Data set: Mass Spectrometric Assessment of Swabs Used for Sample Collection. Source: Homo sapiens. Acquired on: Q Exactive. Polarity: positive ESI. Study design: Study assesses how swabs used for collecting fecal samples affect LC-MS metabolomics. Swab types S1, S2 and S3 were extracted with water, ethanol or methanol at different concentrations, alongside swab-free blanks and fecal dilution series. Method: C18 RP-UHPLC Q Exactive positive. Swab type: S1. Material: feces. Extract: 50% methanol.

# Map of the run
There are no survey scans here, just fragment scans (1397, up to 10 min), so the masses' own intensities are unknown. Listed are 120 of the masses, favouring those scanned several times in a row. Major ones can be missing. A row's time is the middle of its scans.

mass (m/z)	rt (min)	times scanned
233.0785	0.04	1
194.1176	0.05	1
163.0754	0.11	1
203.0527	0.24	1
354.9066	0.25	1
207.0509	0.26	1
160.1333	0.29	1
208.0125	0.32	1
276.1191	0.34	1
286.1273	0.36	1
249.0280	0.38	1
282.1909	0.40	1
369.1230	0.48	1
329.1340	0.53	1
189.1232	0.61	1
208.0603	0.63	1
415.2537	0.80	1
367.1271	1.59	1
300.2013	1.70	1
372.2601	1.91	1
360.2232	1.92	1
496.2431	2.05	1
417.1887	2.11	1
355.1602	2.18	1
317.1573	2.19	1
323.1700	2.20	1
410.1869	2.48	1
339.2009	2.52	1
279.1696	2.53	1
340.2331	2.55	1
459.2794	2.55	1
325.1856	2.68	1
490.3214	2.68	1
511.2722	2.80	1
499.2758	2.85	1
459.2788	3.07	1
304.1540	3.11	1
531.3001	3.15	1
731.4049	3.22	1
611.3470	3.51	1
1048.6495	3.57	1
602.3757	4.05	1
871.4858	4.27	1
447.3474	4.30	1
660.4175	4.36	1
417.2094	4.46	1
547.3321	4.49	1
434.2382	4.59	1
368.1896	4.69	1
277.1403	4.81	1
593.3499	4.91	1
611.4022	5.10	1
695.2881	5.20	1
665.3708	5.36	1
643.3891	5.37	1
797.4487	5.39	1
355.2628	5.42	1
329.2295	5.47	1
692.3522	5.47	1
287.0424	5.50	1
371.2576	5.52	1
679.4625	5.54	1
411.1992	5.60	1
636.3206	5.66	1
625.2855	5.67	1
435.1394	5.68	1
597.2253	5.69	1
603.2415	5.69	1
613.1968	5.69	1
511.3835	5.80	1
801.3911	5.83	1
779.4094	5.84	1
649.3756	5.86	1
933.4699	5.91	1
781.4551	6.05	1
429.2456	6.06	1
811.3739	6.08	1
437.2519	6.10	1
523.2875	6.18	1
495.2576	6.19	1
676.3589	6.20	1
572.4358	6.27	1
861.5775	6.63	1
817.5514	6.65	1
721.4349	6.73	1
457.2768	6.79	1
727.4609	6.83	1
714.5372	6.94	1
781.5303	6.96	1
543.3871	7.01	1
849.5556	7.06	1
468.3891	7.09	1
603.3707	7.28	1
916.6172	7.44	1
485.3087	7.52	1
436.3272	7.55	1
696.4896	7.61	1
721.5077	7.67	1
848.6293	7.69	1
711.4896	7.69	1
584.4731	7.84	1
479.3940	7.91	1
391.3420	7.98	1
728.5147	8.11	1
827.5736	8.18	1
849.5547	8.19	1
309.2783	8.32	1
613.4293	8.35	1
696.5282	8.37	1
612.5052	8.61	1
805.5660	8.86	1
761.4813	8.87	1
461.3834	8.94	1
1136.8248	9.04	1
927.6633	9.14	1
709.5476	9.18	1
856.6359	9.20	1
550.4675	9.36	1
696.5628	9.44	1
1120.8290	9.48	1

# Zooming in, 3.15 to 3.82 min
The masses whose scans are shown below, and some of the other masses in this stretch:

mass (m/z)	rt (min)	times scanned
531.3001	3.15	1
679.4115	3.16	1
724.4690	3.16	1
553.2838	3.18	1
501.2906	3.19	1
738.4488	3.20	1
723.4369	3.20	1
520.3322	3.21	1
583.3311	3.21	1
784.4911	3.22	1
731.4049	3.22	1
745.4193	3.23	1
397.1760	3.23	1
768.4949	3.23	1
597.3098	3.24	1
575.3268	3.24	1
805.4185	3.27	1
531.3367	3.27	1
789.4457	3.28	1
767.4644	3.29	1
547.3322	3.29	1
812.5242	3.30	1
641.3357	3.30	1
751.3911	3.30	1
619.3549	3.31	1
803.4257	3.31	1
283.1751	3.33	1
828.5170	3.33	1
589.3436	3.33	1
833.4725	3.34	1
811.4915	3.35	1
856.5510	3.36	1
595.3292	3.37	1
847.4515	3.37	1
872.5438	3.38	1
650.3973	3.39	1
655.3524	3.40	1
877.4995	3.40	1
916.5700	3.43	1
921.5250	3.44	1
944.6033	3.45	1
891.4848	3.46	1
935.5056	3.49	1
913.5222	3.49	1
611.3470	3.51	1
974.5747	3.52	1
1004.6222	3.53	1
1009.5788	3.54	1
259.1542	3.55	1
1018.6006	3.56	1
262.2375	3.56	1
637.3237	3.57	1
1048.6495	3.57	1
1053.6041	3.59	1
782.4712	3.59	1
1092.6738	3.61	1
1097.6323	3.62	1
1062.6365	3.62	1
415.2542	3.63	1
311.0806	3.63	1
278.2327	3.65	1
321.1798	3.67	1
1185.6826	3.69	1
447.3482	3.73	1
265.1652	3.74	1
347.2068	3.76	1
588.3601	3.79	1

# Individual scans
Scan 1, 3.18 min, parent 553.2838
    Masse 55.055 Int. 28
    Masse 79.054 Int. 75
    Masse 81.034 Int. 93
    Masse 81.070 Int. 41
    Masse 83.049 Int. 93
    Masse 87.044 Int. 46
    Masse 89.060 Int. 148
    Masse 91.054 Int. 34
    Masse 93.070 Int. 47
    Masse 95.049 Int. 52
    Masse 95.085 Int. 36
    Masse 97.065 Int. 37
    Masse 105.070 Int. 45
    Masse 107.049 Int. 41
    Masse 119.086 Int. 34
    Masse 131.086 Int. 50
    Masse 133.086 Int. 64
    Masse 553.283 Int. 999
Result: C23H46NaO13+; most likely C23H46O13 as [M+Na]+. No structure assigned. Another ion of the same compound would help confirm this. (p = 0.81)

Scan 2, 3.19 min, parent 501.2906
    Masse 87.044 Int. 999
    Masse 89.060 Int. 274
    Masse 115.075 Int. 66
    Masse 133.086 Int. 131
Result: The ion is C22H45O12+. (p = 0.95)

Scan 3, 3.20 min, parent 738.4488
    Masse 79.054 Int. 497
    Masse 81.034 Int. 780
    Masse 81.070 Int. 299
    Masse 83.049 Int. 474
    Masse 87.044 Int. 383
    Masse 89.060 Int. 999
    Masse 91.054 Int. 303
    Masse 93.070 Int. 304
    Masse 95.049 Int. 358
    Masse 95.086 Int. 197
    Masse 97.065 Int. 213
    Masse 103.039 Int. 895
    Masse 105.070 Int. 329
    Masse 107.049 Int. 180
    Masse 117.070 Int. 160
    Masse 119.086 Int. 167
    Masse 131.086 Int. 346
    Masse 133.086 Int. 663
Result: By mass alone: 103.039 C4H7O3+, 89.060 C4H9O2+, 83.049 C5H7O+, 81.034 C5H5O+, 79.054 C6H7+. Candidate ion formulas, none certain: C32H68NO17+, score 0.16. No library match.

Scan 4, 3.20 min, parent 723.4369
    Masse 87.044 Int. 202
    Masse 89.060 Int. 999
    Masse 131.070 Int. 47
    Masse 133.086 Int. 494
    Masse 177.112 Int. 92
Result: [M+H]+ of C32H66O17: HO-PEG16-OH, OCCOCCOCCOCCOCCOCCOCCOCCOCCOCCOCCOCCOCCOCCOCCOCCO, or an isomer much like it. (p = 0.95). Class: Organooxygen compounds.
Possible structures for C32H66O17 [M+H]+ (probability): 0.47 HO-PEG16-OH, OCCOCCOCCOCCOCCOCCOCCOCCOCCOCCOCCOCCOCCOCCOCCOCCO; 0.53 not listed

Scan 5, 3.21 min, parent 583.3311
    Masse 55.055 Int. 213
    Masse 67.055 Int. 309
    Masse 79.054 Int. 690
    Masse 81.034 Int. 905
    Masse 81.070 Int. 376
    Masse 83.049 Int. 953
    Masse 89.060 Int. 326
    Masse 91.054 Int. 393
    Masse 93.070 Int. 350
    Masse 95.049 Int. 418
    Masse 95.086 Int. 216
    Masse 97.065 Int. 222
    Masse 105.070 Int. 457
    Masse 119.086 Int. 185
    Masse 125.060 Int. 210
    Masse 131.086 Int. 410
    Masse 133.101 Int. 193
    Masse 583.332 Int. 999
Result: C25H52NaO13+; most likely C25H52O13 as [M+Na]+. No structure assigned. (p = 0.86) Class: Organooxygen compounds. Another ion of the same compound would help confirm this.

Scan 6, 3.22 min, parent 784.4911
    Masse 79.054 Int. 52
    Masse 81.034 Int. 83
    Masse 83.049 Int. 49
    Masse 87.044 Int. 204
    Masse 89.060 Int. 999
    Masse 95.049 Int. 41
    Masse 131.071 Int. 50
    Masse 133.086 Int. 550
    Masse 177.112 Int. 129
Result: By mass alone: 131.071 C6H11O3+, 89.060 C4H9O2+, 87.044 C4H7O2+, 81.034 C5H5O+, 79.054 C6H7+. No formula scored well. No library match.

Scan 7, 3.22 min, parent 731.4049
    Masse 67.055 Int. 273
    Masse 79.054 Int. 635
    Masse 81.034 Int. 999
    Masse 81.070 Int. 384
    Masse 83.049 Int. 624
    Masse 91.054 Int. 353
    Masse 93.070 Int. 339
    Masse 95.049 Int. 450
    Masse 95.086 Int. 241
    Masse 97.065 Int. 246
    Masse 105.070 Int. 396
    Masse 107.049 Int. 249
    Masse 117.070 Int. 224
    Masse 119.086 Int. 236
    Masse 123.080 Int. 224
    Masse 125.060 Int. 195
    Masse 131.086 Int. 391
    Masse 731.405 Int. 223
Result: By mass alone: 105.070 C8H9+, 95.049 C6H7O+, 83.049 C5H7O+, 81.034 C5H5O+, 79.054 C6H7+. Candidate ion formulas, none certain: C33H63O17+, score 0.72. The first would be C33H62O17 as [M+H]+. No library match.

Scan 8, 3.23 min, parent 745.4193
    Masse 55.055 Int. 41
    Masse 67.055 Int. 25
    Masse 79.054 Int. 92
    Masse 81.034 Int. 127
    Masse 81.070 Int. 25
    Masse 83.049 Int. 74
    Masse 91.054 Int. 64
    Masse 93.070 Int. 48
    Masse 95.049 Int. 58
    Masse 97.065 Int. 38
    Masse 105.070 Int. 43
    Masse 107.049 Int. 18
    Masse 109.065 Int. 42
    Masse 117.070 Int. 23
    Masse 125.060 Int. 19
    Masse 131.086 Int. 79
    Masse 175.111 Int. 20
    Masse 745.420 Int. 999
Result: Appears at about the same time as scan 4, and the two masses fit one molecule, C32H66O17, as [M+H]+ there and [M+Na]+ here. Likely HO-PEG16-OH, OCCOCCOCCOCCOCCOCCOCCOCCOCCOCCOCCOCCOCCOCCOCCOCCO (C32H66O17, [M+Na]+). (p = 0.75) Class: Organooxygen compounds. Another ion of the same compound would help confirm this.

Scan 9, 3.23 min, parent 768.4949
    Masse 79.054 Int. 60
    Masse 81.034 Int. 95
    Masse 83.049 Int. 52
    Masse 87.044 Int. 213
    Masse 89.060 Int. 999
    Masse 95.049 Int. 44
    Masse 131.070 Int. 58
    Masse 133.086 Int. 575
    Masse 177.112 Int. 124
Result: C34H74NO17+; most likely C34H70O17 as [M+NH4]+. No structure assigned. (p = 0.79). Class: Organooxygen compounds.
Possible structures for C34H70O17 [M+NH4]+ (probability): 0.14 CCOCCOCCOCCOCCOCCOCCOCCOCCOCCOCCOCCOCCOCCOCCOCCOCCO (in silico); 0.86 not listed

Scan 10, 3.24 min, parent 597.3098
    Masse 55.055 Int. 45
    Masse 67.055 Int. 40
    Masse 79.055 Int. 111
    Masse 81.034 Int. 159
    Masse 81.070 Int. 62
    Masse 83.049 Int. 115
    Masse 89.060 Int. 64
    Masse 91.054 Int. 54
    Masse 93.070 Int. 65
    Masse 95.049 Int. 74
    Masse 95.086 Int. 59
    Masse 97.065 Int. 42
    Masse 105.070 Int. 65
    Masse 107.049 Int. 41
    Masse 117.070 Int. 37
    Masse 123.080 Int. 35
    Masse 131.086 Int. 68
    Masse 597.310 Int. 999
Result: C25H50NaO14+; most likely C25H50O14 as [M+Na]+. No structure assigned. (p = 0.87) Class: Carboxylic acids and derivatives. Another ion of the same compound would help confirm this.

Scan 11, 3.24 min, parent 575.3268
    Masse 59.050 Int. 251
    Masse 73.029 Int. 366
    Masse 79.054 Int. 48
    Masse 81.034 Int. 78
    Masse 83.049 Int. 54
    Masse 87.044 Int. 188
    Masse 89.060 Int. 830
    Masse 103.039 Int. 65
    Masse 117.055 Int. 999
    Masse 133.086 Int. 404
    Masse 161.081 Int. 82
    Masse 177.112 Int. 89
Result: Appears at about the same time as scan 10, and the two masses fit one molecule, C25H50O14, as [M+Na]+ there and [M+H]+ here. The ion is then C25H51O14+.

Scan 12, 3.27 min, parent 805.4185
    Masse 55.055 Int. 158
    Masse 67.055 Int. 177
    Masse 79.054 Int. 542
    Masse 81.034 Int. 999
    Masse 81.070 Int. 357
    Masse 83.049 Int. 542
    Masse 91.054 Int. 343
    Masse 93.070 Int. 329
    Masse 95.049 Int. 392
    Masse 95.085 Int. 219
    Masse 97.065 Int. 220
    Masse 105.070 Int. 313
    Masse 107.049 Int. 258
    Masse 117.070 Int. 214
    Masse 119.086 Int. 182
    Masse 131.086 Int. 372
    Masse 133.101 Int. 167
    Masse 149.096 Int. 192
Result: Likely HO-PEG17-OH, OCCOCCOCCOCCOCCOCCOCCOCCOCCOCCOCCOCCOCCOCCOCCOCCOCCO (C34H70O18, [M+K]+). Another ion of the same compound would help confirm this. (p = 0.71)

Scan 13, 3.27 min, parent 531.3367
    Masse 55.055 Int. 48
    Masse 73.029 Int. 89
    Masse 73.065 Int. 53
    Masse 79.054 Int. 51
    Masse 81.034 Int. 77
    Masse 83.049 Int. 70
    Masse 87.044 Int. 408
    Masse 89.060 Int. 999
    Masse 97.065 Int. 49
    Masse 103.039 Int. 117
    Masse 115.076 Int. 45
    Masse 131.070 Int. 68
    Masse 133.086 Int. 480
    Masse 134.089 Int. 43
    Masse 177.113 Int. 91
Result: Fragments: 103.039 C4H7O3+, 89.060 C4H9O2+, 87.044 C4H7O2+. C24H51O12+; most likely C24H50O12 as [M+H]+. No structure assigned. (p = 0.83) Class: Organooxygen compounds.

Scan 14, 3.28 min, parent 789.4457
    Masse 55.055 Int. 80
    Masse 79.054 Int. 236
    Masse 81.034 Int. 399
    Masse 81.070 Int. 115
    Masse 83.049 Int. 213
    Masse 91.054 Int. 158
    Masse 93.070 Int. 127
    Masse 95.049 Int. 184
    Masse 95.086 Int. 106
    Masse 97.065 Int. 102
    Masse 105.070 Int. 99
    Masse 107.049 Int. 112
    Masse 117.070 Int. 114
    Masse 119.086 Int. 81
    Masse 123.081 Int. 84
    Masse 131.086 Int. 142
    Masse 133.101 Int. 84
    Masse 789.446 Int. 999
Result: Elutes with scan 12, and together they fit one molecule, C34H70O18, as [M+K]+ there and [M+Na]+ here. Likely HO-PEG17-OH, OCCOCCOCCOCCOCCOCCOCCOCCOCCOCCOCCOCCOCCOCCOCCOCCOCCO (C34H70O18, [M+Na]+). (p = 0.75) Class: Organooxygen compounds. Another ion of the same compound would help confirm this.

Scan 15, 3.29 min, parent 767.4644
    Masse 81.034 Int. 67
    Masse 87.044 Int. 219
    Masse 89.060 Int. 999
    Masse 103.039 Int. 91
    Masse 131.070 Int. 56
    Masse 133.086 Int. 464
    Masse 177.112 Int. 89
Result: Comes out with scan 12, and together they fit one molecule, C34H70O18, as [M+K]+ there and [M+H]+ here. Assigned ions: 131.070 C6H11O3+, 103.039 C4H7O3+, 89.060 C4H9O2+, 87.044 C4H7O2+, 81.034 C5H5O+. [M+H]+ of C34H70O18; probably HO-PEG17-OH, OCCOCCOCCOCCOCCOCCOCCOCCOCCOCCOCCOCCOCCOCCOCCOCCOCCO or a near isomer. (p = 0.79). Class: Organooxygen compounds.
Possible structures for C34H70O18 [M+H]+ (probability): 0.39 HO-PEG17-OH, OCCOCCOCCOCCOCCOCCOCCOCCOCCOCCOCCOCCOCCOCCOCCOCCOCCO; 0.61 not listed

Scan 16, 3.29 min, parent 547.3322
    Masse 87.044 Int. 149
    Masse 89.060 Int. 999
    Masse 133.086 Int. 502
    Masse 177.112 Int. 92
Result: [M+H]+ of C24H50O13; probably dodecaethylene glycol, OCCOCCOCCOCCOCCOCCOCCOCCOCCOCCOCCOCCO or a near isomer. (p = 0.82). Class: Organooxygen compounds.
Possible structures for C24H50O13 [M+H]+ (probability): 0.42 dodecaethylene glycol, OCCOCCOCCOCCOCCOCCOCCOCCOCCOCCOCCOCCO; 0.58 not listed

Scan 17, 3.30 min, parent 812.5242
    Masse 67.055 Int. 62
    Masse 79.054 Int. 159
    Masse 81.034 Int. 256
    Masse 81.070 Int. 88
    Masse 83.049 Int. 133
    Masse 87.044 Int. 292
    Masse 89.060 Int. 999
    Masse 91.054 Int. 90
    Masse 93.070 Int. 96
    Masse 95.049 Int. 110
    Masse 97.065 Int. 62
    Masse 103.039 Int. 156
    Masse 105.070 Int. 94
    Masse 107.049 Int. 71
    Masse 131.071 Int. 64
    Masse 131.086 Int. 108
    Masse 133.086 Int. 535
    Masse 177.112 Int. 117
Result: By mass alone: 103.039 C4H7O3+, 89.060 C4H9O2+, 87.044 C4H7O2+, 81.034 C5H5O+, 79.054 C6H7+. No formula scored well. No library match.

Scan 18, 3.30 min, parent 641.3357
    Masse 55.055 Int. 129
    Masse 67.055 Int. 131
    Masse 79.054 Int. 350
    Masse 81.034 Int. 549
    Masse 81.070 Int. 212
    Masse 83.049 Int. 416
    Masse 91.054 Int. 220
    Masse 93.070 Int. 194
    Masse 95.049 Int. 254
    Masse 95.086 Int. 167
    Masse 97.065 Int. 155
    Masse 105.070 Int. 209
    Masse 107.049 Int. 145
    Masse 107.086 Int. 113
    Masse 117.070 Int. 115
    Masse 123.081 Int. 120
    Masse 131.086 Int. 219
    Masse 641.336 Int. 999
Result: C27H54NaO15+; most likely C27H54O15 as [M+Na]+. No structure assigned. Another ion of the same compound would help confirm this. (p = 0.87)

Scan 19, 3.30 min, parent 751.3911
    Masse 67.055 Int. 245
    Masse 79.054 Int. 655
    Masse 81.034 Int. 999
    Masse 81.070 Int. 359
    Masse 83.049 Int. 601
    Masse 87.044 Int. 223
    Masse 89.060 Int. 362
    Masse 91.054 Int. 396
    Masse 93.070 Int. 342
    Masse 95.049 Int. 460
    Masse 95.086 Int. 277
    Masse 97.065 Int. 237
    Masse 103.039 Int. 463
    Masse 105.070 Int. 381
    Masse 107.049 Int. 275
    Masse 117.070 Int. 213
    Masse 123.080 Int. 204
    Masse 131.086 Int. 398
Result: By mass alone: 103.039 C4H7O3+, 95.049 C6H7O+, 83.049 C5H7O+, 81.034 C5H5O+, 79.054 C6H7+. Candidate ion formulas, none certain: C39H59O14+, score 0.25. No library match.

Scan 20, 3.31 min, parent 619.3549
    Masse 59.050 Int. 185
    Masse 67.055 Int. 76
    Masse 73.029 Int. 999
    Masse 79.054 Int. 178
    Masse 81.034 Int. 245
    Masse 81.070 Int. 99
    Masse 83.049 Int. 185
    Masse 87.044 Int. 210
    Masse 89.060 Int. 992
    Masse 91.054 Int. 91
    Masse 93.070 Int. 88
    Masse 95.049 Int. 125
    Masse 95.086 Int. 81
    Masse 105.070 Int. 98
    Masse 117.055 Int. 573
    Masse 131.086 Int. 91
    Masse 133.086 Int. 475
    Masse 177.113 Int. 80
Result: Elutes with scan 18, and together they fit one molecule, C27H54O15, as [M+Na]+ there and [M+H]+ here. The ion is then C27H55O15+.
Possible structures for C27H54O15 [M+H]+ (probability): 0.12 O=COCCOCCOCCOCCOCCOCCOCCOCCOCCOCCOCCOCCOCCO (in silico); 0.07 O=C(O)CCOCCOCCOCCOCCOCCOCCOCCOCCOCCOCCOCCOCCO; 0.81 not listed

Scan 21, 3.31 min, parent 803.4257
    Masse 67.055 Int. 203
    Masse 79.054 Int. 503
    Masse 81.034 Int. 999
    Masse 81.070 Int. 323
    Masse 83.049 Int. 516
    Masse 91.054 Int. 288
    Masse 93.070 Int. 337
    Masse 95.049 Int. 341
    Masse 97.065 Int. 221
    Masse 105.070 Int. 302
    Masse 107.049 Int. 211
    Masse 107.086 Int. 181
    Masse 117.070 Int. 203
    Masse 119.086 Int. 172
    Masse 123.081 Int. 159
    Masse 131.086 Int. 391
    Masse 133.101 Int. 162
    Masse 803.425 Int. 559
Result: By mass alone: 131.086 C10H11+, 95.049 C6H7O+, 83.049 C5H7O+, 81.034 C5H5O+, 79.054 C6H7+. No formula scored well. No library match.

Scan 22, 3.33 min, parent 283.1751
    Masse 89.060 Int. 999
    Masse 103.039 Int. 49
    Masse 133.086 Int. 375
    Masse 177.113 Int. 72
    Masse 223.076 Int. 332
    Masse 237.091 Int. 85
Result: Fragment formulas: 103.039 C4H7O3+, 89.060 C4H9O2+. [M+H]+ of C12H26O7; probably Hexaethylene glycol, OCCOCCOCCOCCOCCOCCO or a near isomer. (p = 0.89). Class: Organooxygen compounds.
Possible structures for C12H26O7 [M+H]+ (probability): 0.45 Hexaethylene glycol, OCCOCCOCCOCCOCCOCCO; 0.55 not listed

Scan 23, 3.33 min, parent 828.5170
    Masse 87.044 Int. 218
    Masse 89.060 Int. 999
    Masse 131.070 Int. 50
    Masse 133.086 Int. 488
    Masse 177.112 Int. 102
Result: Likely OCCOCCOCCOCCOCCOCCOCCOCCOCCOCCOCCOCCOCCOCCOCCOCCOCCOCCO (C36H74O19, [M+NH4]+). (p = 0.70). Class: Organooxygen compounds.
Possible structures for C36H74O19 [M+NH4]+ (probability): 0.70 OCCOCCOCCOCCOCCOCCOCCOCCOCCOCCOCCOCCOCCOCCOCCOCCOCCOCCO; 0.30 not listed

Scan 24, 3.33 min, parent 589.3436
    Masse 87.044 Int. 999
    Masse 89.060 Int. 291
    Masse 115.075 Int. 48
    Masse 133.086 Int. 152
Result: The ion is C26H53O14+. (p = 0.97)

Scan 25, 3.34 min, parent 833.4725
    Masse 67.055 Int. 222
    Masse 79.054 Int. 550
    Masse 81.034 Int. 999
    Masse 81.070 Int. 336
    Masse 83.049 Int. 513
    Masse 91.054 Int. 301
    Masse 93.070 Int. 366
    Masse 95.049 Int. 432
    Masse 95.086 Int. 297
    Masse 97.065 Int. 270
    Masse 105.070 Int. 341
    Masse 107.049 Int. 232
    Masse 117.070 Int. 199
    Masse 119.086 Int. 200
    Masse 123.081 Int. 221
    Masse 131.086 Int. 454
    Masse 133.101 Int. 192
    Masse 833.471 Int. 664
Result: Comes out with scan 23, and together they fit one molecule, C36H74O19, as [M+NH4]+ there and [M+Na]+ here. [M+Na]+ of C36H74O19; best candidate, uncertain: OCCOCCOCCOCCOCCOCCOCCOCCOCCOCCOCCOCCOCCOCCOCCOCCOCCOCCO. (p = 0.64) Class: Organooxygen compounds. Another ion of the same compound would help confirm this.

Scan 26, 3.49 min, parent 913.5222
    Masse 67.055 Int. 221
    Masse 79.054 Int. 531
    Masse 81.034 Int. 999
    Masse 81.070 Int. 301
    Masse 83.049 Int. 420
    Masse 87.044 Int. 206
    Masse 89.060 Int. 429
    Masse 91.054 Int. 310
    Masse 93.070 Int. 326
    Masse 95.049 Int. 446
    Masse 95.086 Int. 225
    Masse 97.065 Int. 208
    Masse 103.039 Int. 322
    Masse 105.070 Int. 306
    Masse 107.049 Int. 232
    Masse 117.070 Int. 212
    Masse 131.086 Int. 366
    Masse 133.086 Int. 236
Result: By mass alone: 95.049 C6H7O+, 89.060 C4H9O2+, 83.049 C5H7O+, 81.034 C5H5O+, 79.054 C6H7+. No formula scored well. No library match.

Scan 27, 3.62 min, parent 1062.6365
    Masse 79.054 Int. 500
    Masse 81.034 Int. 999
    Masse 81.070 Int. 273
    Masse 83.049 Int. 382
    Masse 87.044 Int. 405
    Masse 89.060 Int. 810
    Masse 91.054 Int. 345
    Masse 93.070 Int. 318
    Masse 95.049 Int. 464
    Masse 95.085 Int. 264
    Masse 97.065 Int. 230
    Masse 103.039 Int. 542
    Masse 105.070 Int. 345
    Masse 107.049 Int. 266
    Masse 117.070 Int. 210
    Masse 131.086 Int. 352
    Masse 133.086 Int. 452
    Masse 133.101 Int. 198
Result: Ion formula probably C57H92NO17+. (p = 0.75)

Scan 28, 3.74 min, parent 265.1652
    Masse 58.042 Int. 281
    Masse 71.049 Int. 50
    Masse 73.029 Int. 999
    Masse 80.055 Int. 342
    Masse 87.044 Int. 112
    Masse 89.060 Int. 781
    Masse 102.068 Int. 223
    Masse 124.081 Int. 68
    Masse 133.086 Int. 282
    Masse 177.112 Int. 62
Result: [M+H]+ of C12H24O6; best candidate, uncertain: 18-Crown-6, C1COCCOCCOCCOCCOCCO1. (p = 0.51).
Possible structures for C12H24O6 [M+H]+ (probability): 0.51 18-Crown-6, C1COCCOCCOCCOCCOCCO1; 0.49 not listed

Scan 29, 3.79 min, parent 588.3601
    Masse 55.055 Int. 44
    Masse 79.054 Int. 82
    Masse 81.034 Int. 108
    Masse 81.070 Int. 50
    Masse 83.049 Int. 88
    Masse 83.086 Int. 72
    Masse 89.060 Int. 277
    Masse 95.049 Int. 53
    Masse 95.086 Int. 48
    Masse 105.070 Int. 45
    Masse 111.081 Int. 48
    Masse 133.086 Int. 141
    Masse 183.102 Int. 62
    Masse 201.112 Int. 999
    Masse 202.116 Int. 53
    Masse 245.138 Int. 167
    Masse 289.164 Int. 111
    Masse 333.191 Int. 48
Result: C26H54NO13+; most likely C26H50O13 as [M+NH4]+. No structure assigned. (p = 0.95). Class: Fatty Acyls.
Possible structures for C26H50O13 [M+NH4]+ (probability): 0.19 O=C(CCCCCCC(=O)OCCOCCOCCOCCOCCO)OCCOCCOCCOCCO (in silico); 0.81 not listed

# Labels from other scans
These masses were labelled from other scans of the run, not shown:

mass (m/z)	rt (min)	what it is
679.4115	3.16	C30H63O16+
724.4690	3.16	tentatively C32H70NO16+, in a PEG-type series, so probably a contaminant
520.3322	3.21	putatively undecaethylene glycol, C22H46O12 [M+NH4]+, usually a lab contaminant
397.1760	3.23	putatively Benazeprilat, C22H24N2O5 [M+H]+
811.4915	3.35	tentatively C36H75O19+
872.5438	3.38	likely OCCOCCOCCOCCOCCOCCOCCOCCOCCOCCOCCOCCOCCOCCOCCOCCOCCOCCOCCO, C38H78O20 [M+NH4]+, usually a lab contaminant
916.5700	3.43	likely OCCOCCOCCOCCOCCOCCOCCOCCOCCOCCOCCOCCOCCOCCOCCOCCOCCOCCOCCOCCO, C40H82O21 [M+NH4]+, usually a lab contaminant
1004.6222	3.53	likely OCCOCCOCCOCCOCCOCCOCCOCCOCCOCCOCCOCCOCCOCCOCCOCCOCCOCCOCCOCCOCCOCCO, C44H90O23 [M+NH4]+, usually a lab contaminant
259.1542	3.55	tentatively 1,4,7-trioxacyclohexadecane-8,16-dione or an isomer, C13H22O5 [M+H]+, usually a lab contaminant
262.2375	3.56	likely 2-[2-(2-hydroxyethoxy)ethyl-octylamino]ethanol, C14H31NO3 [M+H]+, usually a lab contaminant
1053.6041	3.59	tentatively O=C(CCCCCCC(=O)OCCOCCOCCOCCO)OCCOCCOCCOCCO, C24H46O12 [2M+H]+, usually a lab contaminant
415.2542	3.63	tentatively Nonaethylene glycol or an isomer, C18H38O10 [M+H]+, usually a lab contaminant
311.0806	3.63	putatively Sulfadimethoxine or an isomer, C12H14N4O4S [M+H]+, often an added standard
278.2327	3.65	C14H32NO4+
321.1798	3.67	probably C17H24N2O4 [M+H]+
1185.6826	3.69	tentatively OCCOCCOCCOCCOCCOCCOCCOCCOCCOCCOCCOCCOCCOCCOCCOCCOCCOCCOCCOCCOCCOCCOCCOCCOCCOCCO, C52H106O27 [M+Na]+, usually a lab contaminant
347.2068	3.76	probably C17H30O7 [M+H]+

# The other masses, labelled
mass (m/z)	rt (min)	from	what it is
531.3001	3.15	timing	probably [M+H]+ of the molecule that gives 553.2838 (C23H46O13)
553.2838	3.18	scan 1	probably C23H46O13 [M+Na]+
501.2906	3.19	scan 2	C22H45O12+
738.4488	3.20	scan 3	unassigned
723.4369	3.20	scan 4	HO-PEG16-OH or an isomer, C32H66O17 [M+H]+, usually a lab contaminant
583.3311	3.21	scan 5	probably C25H52O13 [M+Na]+
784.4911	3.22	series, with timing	probably [M+NH4]+ of the molecule that gives 767.4644 (likely HO-PEG17-OH or an isomer), usually a lab contaminant
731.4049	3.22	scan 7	unassigned
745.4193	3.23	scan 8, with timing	probably [M+Na]+ of the molecule that gives 723.4369 (HO-PEG16-OH or an isomer), usually a lab contaminant
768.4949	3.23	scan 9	probably C34H70O17 [M+NH4]+, in a PEG-type series, so probably a contaminant
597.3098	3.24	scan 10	probably C25H50O14 [M+Na]+
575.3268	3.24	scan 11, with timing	probably [M+H]+ of the molecule that gives 597.3098 (C25H50O14)
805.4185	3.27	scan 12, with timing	probably [M+K]+ of the molecule that gives 767.4644 (likely HO-PEG17-OH or an isomer), usually a lab contaminant
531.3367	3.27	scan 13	probably C24H50O12 [M+H]+
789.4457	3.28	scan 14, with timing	probably [M+Na]+ of the molecule that gives 767.4644 (likely HO-PEG17-OH or an isomer), usually a lab contaminant
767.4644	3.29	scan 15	likely HO-PEG17-OH or an isomer, C34H70O18 [M+H]+, usually a lab contaminant
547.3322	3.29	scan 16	likely dodecaethylene glycol or an isomer, C24H50O13 [M+H]+, usually a lab contaminant
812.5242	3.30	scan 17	unassigned
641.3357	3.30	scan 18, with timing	probably [M+Na]+ of the molecule that gives 619.3549 (C27H54O15), in a PEG-type series, so probably a contaminant
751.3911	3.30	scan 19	unassigned
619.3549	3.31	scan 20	probably C27H54O15 [M+H]+, in a PEG-type series, so probably a contaminant
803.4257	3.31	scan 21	unassigned
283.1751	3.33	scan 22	likely Hexaethylene glycol or an isomer, C12H26O7 [M+H]+, usually a lab contaminant
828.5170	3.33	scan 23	likely OCCOCCOCCOCCOCCOCCOCCOCCOCCOCCOCCOCCOCCOCCOCCOCCOCCOCCO, C36H74O19 [M+NH4]+, usually a lab contaminant
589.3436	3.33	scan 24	C26H53O14+
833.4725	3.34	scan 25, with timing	probably [M+Na]+ of the molecule that gives 828.5170 (C36H74O19), usually a lab contaminant
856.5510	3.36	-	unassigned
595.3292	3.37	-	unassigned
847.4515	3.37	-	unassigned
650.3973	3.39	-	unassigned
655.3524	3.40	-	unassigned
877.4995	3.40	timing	probably [M+Na]+ of the molecule that gives 872.5438 (C38H78O20), usually a lab contaminant
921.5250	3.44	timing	probably [M+Na]+ of the molecule that gives 916.5700 (C40H82O21), usually a lab contaminant
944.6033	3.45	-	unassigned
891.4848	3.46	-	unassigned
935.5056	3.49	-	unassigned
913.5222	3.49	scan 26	unassigned
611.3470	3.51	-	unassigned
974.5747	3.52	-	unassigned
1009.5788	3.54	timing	probably [M+Na]+ of the molecule that gives 1004.6222 (C44H90O23), usually a lab contaminant
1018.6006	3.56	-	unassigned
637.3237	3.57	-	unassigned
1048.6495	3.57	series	probably a PEG-type polymer or detergent, in a series with steps of C2H4O
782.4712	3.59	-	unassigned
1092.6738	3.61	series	probably a PEG-type polymer or detergent, in a series with steps of C2H4O
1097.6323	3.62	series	probably a PEG-type polymer or detergent, in a series with steps of C2H4O
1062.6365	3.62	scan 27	tentatively C57H92NO17+
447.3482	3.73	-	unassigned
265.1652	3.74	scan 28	tentatively 18-Crown-6, C12H24O6 [M+H]+, usually a lab contaminant
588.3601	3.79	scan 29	probably C26H50O13 [M+NH4]+

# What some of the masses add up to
- At 3.18 min, 2 masses probably come from one molecule, C23H46O13: 553.2838 [M+Na]+ and 531.3001 [M+H]+.
- At 3.20 min, 2 masses probably come from one molecule, HO-PEG16-OH or an isomer (C32H66O17), usually a lab contaminant: 723.4369 [M+H]+ and 745.4193 [M+Na]+.
- At 3.24 min, 2 masses probably come from one molecule, C25H50O14: 597.3098 [M+Na]+ and 575.3268 [M+H]+.
- At 3.29 min, 4 masses probably come from one molecule, likely HO-PEG17-OH or an isomer (C34H70O18), usually a lab contaminant: 767.4644 [M+H]+, 789.4457 [M+Na]+, 784.4911 [M+NH4]+ and 805.4185 [M+K]+.
- At 3.31 min, 2 masses probably come from one molecule, C27H54O15, in a PEG-type series, so probably a contaminant: 619.3549 [M+H]+ and 641.3357 [M+Na]+.
- At 3.33 min, 2 masses probably come from one molecule, likely OCCOCCOCCOCCOCCOCCOCCOCCOCCOCCOCCOCCOCCOCCOCCOCCOCCOCCO (C36H74O19), usually a lab contaminant: 828.5170 [M+NH4]+ and 833.4725 [M+Na]+.
- At 3.38 min, 2 masses probably come from one molecule, likely OCCOCCOCCOCCOCCOCCOCCOCCOCCOCCOCCOCCOCCOCCOCCOCCOCCOCCOCCO (C38H78O20), usually a lab contaminant: 872.5438 [M+NH4]+ and 877.4995 [M+Na]+.
- At 3.43 min, 2 masses probably come from one molecule, likely OCCOCCOCCOCCOCCOCCOCCOCCOCCOCCOCCOCCOCCOCCOCCOCCOCCOCCOCCOCCO (C40H82O21), usually a lab contaminant: 916.5700 [M+NH4]+ and 921.5250 [M+Na]+.
- At 3.53 min, 2 masses probably come from one molecule, likely OCCOCCOCCOCCOCCOCCOCCOCCOCCOCCOCCOCCOCCOCCOCCOCCOCCOCCOCCOCCOCCOCCO (C44H90O23), usually a lab contaminant: 1004.6222 [M+NH4]+ and 1009.5788 [M+Na]+.